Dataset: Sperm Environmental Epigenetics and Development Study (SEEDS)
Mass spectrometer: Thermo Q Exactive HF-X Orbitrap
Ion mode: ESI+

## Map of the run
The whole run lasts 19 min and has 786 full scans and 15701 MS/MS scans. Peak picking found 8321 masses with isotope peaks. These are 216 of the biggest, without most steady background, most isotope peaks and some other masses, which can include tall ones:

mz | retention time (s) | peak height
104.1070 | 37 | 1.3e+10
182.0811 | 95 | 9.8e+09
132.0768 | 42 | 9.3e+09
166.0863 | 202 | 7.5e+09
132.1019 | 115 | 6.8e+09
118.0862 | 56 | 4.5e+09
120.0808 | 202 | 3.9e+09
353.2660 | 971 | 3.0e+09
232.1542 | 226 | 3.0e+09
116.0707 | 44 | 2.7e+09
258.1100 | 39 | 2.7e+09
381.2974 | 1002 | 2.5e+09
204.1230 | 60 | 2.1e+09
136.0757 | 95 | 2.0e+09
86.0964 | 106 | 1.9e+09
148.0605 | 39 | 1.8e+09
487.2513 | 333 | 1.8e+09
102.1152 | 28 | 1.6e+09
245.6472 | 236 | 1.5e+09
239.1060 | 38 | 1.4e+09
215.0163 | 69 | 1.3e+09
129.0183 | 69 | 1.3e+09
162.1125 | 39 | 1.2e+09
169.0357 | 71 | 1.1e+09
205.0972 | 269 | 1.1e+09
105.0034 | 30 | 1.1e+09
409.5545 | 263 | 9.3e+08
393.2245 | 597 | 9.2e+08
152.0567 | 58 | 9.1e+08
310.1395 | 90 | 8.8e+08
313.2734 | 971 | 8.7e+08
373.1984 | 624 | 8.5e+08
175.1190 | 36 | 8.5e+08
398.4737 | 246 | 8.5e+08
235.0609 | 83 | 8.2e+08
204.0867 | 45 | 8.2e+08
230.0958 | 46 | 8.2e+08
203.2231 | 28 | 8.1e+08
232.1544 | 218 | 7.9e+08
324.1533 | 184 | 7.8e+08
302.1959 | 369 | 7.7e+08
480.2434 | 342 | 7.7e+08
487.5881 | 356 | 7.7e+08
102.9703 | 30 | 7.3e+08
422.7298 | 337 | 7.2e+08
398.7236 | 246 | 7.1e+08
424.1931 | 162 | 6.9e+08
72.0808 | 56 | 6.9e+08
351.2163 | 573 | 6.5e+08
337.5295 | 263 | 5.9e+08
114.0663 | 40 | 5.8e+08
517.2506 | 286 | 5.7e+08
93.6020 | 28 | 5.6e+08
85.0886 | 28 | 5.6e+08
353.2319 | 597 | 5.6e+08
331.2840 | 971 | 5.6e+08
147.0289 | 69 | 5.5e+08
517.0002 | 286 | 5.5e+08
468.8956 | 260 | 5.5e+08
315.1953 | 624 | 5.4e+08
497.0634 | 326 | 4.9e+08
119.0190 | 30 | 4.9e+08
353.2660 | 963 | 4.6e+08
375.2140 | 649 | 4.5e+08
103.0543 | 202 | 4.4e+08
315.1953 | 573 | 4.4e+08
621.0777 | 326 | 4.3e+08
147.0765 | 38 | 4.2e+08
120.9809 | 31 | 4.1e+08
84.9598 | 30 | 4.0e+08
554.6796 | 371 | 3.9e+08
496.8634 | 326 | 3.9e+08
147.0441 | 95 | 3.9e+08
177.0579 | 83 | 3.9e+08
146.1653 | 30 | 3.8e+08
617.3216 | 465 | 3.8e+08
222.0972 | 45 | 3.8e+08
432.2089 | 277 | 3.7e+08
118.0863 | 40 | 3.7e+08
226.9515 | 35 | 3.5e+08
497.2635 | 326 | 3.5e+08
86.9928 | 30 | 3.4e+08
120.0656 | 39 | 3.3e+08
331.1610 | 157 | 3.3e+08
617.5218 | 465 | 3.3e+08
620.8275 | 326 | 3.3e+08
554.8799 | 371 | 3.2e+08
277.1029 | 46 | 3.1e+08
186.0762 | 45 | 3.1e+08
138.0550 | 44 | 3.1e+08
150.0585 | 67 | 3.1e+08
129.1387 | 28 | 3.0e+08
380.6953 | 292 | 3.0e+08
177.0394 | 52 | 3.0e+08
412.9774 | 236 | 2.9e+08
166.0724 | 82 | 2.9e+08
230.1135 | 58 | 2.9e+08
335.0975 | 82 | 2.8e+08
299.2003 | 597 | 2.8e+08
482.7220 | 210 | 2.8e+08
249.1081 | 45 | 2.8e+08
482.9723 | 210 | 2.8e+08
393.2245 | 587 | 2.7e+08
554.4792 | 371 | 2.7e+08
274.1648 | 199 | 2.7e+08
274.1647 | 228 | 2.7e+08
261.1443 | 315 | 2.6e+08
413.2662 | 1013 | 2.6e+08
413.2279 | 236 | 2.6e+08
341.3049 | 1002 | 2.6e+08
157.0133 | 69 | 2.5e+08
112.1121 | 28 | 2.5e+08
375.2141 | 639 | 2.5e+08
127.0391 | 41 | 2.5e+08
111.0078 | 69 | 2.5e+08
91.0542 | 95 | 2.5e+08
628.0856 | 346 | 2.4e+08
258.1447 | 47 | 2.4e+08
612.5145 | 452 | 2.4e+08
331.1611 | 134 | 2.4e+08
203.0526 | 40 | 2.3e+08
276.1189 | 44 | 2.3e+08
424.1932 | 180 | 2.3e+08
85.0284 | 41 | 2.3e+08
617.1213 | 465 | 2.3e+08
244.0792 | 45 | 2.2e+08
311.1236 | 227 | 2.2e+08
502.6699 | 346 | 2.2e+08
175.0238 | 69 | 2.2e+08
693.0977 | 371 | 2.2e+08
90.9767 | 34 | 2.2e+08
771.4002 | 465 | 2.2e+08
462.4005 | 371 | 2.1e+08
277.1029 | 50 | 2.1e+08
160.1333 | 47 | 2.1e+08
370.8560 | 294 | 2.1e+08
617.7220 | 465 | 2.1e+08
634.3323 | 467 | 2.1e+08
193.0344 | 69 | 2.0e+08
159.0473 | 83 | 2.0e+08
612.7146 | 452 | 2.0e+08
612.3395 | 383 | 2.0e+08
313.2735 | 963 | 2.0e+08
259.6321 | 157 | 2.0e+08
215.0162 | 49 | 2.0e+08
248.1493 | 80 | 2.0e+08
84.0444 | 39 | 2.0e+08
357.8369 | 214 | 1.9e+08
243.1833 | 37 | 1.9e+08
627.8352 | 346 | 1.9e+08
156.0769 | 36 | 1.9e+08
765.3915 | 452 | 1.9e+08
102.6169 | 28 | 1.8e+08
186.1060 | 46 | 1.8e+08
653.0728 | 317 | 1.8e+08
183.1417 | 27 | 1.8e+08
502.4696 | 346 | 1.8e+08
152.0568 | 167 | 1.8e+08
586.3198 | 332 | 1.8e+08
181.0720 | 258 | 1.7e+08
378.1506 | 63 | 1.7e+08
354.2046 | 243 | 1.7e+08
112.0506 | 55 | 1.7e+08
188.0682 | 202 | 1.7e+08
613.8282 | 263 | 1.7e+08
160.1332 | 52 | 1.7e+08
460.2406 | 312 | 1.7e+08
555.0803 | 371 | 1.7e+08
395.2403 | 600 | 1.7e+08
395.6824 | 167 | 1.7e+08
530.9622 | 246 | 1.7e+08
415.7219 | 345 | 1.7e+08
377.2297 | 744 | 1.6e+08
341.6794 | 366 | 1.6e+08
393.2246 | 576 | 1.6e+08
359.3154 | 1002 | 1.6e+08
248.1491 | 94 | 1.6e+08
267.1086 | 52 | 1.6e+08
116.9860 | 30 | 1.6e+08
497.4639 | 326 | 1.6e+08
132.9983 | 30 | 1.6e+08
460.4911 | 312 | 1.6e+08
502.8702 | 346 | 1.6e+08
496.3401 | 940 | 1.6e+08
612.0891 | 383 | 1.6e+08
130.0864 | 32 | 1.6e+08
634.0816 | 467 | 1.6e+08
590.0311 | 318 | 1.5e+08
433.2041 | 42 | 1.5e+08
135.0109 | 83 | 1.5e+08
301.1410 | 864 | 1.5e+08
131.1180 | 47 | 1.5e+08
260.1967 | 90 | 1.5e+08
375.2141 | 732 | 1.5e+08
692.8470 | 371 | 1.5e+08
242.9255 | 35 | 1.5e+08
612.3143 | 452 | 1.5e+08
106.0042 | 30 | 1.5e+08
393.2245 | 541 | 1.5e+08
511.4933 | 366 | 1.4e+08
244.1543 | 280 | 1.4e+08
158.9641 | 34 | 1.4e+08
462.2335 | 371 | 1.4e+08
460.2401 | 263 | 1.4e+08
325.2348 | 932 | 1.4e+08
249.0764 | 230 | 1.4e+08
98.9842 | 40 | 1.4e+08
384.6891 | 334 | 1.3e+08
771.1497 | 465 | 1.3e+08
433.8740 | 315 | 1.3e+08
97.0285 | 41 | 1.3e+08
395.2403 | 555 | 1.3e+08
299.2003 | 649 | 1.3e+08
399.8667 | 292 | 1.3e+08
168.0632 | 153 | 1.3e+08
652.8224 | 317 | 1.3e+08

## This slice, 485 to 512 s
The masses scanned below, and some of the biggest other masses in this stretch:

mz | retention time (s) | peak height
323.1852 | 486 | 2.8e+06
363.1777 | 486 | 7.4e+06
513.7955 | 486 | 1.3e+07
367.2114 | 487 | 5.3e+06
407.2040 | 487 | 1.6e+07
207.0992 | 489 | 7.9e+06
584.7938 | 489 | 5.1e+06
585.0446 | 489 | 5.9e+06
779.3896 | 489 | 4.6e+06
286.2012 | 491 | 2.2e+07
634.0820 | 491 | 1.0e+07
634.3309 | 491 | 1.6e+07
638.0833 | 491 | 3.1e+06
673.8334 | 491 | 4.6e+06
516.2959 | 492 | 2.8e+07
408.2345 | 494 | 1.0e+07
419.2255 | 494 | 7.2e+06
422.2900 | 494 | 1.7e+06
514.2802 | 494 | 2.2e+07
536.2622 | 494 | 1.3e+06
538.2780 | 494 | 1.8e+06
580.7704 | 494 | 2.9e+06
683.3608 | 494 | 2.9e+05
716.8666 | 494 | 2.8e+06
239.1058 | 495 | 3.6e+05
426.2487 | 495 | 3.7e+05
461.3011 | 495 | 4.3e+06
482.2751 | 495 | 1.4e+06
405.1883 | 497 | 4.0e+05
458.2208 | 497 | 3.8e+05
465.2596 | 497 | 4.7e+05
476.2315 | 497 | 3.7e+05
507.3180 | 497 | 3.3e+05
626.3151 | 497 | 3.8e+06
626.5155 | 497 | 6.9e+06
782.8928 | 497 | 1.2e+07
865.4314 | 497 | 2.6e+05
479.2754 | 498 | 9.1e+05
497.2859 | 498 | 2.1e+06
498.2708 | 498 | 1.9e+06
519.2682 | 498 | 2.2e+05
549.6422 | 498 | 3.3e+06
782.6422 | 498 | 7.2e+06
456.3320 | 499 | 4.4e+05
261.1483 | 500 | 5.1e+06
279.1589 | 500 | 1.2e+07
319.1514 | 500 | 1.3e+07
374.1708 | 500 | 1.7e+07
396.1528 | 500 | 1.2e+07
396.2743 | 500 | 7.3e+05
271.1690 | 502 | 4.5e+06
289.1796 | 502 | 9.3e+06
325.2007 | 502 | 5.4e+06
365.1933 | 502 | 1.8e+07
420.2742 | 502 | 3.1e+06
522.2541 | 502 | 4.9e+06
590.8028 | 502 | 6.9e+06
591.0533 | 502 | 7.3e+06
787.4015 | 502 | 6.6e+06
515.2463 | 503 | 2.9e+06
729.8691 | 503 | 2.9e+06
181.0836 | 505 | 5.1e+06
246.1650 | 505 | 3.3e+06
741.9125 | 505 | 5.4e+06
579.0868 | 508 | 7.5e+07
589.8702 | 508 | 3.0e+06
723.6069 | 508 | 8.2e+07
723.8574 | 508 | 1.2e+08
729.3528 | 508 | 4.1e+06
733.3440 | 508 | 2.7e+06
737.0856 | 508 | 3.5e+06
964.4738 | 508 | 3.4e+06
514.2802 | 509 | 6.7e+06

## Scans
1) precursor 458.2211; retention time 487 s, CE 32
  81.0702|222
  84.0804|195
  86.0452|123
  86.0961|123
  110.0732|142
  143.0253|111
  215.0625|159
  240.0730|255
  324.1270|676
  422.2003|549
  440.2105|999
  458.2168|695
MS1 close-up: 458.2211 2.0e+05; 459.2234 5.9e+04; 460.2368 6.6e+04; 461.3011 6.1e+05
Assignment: Precursor loses H2O to 440.2105, 2 H2O to 422.2003. By mass alone: 86.0961 C5H12N+, 84.0804 C5H10N+, 81.0702 C6H9+. No confident formula. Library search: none.

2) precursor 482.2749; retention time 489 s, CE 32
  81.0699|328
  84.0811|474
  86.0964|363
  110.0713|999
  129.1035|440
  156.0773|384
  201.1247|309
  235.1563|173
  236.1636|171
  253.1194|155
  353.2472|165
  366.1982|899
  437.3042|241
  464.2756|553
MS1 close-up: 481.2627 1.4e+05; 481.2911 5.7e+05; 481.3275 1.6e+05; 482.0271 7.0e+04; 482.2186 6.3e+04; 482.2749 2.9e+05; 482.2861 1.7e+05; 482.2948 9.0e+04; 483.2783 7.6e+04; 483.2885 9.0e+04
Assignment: By mass alone: 110.0713 C5H8N3+, 86.0964 C5H12N+, 84.0811 C5H10N+, 81.0699 C6H9+. No confident formula. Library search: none. The spectrum may be mixed.

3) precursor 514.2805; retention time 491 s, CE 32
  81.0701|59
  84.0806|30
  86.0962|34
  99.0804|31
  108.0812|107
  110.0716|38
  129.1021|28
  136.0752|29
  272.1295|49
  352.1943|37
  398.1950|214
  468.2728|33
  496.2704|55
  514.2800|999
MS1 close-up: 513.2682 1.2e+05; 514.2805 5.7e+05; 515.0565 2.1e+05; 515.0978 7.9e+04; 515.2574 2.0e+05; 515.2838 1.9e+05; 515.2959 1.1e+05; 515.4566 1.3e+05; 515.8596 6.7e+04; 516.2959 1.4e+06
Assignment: Precursor loses H2O to 496.2704. Ion formula probably C29H40NO7+.

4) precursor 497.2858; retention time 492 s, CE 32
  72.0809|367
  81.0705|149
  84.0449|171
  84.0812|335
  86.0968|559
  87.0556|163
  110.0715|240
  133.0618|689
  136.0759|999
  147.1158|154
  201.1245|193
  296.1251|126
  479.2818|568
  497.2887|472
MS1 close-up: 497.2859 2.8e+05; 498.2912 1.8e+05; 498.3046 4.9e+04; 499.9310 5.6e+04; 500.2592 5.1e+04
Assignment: By mass alone: 136.0759 C8H10NO+, 110.0715 C5H8N3+, 86.0968 C5H12N+, 84.0812 C5H10N+, 72.0809 C4H10N+. No confident formula. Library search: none.

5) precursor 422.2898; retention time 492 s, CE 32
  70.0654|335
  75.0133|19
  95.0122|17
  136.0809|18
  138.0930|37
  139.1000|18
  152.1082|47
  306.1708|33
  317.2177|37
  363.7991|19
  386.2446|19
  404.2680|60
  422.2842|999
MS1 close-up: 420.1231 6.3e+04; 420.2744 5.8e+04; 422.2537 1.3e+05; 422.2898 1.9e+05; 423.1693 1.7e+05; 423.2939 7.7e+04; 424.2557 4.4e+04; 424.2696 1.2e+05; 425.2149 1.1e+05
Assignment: By mass alone: 70.0654 C4H8N+. Tentative formulas, best first: C24H40NO5+, score 0.45. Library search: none.

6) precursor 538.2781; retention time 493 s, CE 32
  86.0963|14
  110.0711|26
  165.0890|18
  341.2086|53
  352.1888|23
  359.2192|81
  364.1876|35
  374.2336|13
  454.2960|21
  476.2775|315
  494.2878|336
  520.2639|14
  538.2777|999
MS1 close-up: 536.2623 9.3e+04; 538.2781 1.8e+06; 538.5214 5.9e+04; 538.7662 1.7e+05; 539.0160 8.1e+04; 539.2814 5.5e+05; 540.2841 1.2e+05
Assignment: Precursor loses CO2 to 494.2878. C29H41NNaO7+; most likely C29H41NO7 as [M+Na]+. No structure assigned. Another ion of the same compound would help confirm this.

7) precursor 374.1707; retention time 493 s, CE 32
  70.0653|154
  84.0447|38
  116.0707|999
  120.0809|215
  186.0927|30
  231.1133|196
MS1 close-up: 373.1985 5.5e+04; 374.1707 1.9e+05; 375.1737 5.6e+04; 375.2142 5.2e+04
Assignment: [M+H]+ of C19H23N3O5; a weak lead is O=C1CCC(C(=O)NC(Cc2ccccc2)C(=O)N2CCCC2C(=O)O)N1 or something close to it.

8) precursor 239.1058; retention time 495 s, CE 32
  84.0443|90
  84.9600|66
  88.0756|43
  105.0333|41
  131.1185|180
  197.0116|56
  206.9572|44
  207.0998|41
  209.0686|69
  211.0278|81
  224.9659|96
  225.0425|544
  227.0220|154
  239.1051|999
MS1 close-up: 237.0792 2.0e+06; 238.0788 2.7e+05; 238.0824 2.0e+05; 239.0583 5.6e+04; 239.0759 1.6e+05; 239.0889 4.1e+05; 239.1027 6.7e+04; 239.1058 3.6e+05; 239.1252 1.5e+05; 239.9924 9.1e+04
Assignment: Ion formula probably C8H19N2O4S+. The spectrum may be mixed.

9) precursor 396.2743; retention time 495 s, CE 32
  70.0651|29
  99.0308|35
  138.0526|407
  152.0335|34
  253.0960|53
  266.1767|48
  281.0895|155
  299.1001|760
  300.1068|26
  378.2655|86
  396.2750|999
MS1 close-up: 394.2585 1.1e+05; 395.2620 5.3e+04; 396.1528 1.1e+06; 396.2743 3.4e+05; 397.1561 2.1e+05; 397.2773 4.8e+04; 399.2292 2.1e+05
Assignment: Ion formula probably C22H38NO5+. This scan alone may not settle the call. The spectrum may be mixed.

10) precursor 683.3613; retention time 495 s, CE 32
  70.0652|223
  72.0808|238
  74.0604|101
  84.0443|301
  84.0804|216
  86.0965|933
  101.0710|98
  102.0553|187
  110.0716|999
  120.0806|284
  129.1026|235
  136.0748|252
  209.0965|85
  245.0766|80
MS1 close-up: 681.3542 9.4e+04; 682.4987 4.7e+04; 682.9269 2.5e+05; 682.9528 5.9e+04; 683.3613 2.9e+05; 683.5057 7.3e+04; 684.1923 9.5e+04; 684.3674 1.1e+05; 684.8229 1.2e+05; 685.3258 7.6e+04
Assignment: Ion formula probably C31H51N6O11+. The call may need more than this one scan. The spectrum may be mixed.

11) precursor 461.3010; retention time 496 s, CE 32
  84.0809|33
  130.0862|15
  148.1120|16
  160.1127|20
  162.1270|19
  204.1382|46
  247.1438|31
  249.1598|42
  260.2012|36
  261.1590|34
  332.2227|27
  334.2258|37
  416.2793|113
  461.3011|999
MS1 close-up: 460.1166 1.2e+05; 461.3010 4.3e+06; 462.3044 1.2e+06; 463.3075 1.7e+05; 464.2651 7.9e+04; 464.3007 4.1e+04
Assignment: Precursor loses CH3NO to 416.2793. Ion formula probably C26H41N2O5+.

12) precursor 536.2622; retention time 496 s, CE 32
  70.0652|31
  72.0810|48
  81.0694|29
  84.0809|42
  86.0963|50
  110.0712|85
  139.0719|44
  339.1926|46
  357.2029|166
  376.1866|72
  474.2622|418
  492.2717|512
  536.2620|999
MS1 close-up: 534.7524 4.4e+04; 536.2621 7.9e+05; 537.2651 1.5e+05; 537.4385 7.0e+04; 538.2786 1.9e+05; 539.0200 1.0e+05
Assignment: Precursor loses CO2 to 492.2717. C29H39NNaO7+; most likely C29H39NO7 as [M+Na]+. No structure assigned.

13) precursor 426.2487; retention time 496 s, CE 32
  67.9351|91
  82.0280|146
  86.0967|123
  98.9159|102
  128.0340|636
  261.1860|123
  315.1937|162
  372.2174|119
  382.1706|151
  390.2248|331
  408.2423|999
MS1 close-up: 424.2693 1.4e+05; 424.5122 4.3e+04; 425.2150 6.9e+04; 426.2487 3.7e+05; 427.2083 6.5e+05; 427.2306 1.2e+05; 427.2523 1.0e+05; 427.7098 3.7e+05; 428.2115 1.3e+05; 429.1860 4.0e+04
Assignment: Precursor loses 3 H2O to 372.2174. Ion formula probably C22H36NO7+. Another ion of the same compound would help confirm this.

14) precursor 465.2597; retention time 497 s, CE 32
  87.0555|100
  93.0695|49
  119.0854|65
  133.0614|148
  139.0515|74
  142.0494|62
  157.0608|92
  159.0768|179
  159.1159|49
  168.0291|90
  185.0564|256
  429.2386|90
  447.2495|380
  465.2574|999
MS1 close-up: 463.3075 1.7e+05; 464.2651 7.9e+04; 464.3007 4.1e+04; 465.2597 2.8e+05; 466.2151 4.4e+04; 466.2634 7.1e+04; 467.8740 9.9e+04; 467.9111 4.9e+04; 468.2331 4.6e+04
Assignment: Precursor loses H2O to 447.2495, 2 H2O to 429.2386. Ion formula probably C24H37N2O7+.

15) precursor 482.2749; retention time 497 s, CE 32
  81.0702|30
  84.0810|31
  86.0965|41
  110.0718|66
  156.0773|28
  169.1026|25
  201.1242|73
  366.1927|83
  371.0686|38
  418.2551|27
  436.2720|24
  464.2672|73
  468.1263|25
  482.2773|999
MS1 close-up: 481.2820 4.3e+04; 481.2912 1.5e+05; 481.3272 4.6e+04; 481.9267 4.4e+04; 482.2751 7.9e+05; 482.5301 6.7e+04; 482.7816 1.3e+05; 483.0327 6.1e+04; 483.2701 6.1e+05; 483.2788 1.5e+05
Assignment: By mass alone: 156.0773 C6H10N3O2+, 86.0965 C5H12N+, 84.0810 C5H10N+, 81.0702 C6H9+. No confident formula. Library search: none.

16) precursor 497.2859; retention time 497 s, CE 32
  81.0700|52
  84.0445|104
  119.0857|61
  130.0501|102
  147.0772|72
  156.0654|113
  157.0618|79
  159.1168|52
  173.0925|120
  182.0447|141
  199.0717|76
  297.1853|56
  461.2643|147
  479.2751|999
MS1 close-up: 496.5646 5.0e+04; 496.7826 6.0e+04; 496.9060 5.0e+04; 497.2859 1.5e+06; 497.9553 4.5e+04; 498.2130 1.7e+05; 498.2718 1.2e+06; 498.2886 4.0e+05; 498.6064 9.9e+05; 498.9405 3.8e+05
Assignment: Precursor loses H2O to 479.2751, 2 H2O to 461.2643. Composition C25H41N2O8+; not identified further. This scan alone may not settle the call.

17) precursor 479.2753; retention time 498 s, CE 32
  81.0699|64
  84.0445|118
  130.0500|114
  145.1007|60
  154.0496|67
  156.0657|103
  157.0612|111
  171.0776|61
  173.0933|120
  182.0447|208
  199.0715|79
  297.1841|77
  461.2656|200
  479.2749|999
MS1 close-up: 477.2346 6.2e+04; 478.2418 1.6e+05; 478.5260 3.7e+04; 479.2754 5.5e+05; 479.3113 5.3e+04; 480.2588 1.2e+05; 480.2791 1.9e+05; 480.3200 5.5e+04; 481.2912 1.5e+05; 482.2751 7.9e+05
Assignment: Elutes with scan 16, and together they fit one molecule, C25H40N2O8, as [M+H]+ there and [M+H-H2O]+ here. So this ion is probably C25H39N2O7+.

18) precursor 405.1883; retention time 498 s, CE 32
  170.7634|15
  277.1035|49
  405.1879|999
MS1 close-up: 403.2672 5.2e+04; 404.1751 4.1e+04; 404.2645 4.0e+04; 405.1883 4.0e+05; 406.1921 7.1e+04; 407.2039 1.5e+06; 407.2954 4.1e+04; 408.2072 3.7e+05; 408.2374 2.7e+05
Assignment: Ion formula probably C20H30NaO7+. This scan alone may not settle the call.

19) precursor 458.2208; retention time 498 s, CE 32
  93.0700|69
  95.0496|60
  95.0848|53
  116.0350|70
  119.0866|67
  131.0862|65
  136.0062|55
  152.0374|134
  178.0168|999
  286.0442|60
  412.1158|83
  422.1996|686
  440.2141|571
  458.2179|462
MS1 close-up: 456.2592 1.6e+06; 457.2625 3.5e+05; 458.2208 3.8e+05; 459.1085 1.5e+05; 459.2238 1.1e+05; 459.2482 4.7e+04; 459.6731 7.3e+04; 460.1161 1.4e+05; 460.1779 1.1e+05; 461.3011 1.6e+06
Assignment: Precursor loses 2 H2O to 422.1996. By mass alone: 131.0862 C10H11+, 95.0496 C6H7O+, 93.0700 C7H9+. No confident formula. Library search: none.

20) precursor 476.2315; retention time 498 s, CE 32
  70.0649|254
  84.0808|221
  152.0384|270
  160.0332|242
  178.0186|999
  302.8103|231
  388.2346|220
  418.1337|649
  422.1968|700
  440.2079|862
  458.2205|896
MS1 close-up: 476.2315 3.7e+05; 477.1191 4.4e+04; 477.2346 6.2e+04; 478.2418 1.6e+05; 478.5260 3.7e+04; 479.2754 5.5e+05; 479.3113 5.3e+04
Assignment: Precursor loses H2O to 458.2205. By mass alone: 84.0808 C5H10N+, 70.0649 C4H8N+. No confident formula. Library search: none.

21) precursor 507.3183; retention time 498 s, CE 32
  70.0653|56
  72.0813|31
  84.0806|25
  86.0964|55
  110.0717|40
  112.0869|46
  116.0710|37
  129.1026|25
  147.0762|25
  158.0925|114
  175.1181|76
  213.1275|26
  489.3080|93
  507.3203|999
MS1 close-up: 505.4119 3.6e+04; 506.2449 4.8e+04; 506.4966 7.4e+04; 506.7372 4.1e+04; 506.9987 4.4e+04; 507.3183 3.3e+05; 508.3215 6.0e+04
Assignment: Precursor loses H2O to 489.3080. C26H43N4O6+; most likely C26H42N4O6 as [M+H]+. No structure assigned.

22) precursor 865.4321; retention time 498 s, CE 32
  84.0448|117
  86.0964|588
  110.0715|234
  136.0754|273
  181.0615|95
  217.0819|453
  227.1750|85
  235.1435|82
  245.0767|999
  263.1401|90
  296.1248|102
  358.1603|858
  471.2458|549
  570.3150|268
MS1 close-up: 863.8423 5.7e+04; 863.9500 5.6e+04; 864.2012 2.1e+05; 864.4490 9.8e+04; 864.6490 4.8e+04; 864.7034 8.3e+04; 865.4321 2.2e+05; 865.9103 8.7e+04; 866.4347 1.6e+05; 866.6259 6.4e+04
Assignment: By mass alone: 136.0754 C8H10NO+, 110.0715 C5H8N3+, 86.0964 C5H12N+, 84.0448 C4H6NO+. No confident formula. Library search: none.

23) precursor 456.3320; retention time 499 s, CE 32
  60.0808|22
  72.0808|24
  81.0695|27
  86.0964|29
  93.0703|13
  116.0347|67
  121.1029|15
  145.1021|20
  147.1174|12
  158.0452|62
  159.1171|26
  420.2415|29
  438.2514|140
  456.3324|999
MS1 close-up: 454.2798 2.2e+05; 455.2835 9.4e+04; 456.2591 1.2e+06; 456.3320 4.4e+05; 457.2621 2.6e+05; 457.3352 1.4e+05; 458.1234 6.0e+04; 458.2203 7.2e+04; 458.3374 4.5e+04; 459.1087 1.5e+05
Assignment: By mass alone: 159.1171 C12H15+, 158.0452 C6H8NO4+, 116.0347 C4H6NO3+, 86.0964 C5H12N+, 81.0695 C6H9+. No confident formula. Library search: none. The spectrum may be mixed.

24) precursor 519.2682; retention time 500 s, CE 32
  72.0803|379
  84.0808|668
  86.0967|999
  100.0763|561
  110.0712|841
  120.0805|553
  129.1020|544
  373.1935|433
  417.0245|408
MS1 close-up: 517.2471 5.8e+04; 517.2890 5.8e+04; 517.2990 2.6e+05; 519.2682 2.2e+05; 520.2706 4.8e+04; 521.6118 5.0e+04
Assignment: Elutes with scan 16, and the two masses fit one molecule, C25H40N2O8, as [M+H]+ there and [M+Na]+ here. So this ion is probably C25H40N2NaO8+.

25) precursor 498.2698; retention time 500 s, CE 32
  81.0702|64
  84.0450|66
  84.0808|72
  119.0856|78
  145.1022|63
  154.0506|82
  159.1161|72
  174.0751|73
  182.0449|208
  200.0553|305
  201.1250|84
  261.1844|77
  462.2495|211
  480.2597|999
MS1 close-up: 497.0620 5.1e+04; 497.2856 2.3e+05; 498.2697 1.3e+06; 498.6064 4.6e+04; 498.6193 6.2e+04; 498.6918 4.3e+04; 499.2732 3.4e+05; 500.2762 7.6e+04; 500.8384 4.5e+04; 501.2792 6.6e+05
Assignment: Composition C25H40NO9+; not identified further.

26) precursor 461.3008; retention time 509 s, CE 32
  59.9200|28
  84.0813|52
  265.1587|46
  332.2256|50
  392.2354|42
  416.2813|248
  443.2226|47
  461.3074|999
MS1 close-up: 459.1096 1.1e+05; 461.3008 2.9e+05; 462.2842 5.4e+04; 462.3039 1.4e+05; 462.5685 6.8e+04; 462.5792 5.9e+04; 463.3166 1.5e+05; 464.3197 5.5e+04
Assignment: By mass alone: 84.0813 C5H10N+. Tentative formulas, best first: C26H41N2O5+, score 0.37. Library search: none.

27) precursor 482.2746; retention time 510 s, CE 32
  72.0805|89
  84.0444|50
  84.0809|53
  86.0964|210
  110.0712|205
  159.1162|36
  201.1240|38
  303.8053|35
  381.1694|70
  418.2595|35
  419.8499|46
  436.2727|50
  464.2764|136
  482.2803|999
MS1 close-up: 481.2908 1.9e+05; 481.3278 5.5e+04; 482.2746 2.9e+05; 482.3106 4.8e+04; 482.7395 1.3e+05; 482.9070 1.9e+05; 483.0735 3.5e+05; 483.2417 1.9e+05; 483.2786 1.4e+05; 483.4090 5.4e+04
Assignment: By mass alone: 110.0712 C5H8N3+, 86.0964 C5H12N+, 84.0809 C5H10N+, 84.0444 C4H6NO+, 72.0805 C4H10N+. No confident formula. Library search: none. The spectrum may be mixed.

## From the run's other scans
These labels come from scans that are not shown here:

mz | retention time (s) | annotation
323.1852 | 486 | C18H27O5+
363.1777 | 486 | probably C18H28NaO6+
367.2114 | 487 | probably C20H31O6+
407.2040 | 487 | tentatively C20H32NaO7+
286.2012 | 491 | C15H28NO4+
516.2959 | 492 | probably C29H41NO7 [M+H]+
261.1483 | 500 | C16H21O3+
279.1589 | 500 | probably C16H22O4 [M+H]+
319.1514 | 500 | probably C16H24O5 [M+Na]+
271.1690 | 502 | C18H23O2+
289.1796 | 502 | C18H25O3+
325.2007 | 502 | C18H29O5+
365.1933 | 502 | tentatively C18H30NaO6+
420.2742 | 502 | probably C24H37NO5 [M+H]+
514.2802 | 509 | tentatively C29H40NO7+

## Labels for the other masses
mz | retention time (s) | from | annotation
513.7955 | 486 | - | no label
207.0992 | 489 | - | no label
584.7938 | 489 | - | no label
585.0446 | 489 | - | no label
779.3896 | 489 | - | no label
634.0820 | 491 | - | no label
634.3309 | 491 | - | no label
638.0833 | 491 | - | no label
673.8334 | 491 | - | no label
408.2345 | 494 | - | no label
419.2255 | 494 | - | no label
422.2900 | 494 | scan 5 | no label
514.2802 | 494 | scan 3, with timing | probably [M+H]+ of the molecule that gives 536.2622 (C29H39NO7)
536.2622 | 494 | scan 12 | probably C29H39NO7 [M+Na]+
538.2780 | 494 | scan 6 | probably C29H41NO7 [M+Na]+
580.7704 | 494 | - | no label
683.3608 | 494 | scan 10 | tentatively C31H51N6O11+ (the spectrum may be mixed)
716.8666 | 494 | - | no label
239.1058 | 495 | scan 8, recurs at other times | tentatively C8H19N2O4S+ (the spectrum may be mixed) (perhaps background, or a peak's tail)
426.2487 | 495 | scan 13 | tentatively C22H36NO7+
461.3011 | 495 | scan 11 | tentatively C26H41N2O5+
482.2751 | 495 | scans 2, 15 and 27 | no label
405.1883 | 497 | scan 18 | tentatively C20H30NaO7+
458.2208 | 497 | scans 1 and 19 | no label
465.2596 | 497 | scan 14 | tentatively C24H37N2O7+
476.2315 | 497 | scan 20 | no label
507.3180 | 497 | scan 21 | probably C26H42N4O6 [M+H]+
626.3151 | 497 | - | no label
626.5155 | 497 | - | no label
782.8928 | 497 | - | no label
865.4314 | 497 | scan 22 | no label
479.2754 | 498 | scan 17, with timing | probably [M+H-H2O]+ of the molecule that gives 497.2859 (C25H40N2O8)
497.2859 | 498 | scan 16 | probably C25H41N2O8+, which with 519.2682 and 479.2754 fits [M+H]+ of C25H40N2O8
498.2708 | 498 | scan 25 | C25H40NO9+
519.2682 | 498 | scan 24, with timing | probably [M+Na]+ of the molecule that gives 497.2859 (C25H40N2O8)
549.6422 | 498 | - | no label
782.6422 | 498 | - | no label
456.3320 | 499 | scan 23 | no label
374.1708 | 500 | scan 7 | tentatively O=C1CCC(C(=O)NC(Cc2ccccc2)C(=O)N2CCCC2C(=O)O)N1 or an isomer, C19H23N3O5 [M+H]+
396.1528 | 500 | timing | probably [M+Na]+ of the molecule that gives 374.1708 (C19H23N3O5)
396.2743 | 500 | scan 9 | tentatively C22H38NO5+ (the spectrum may be mixed)
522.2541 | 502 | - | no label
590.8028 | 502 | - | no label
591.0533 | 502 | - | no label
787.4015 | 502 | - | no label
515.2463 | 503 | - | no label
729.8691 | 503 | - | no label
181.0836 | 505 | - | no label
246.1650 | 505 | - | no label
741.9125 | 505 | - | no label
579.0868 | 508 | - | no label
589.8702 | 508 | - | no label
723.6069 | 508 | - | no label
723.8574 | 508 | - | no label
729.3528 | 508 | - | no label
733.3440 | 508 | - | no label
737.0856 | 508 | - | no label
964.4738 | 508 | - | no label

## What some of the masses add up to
- At 494 s, 2 masses probably come from one molecule, C29H39NO7: 536.2622 [M+Na]+ and 514.2802 [M+H]+.
- At 498 s, 3 masses probably come from one molecule, C25H40N2O8: 497.2859 [M+H]+, 519.2682 [M+Na]+ and 479.2754 [M+H-H2O]+.
- At 500 s, 2 masses probably come from one molecule, tentatively O=C1CCC(C(=O)NC(Cc2ccccc2)C(=O)N2CCCC2C(=O)O)N1 or an isomer (C19H23N3O5): 374.1708 [M+H]+ and 396.1528 [M+Na]+.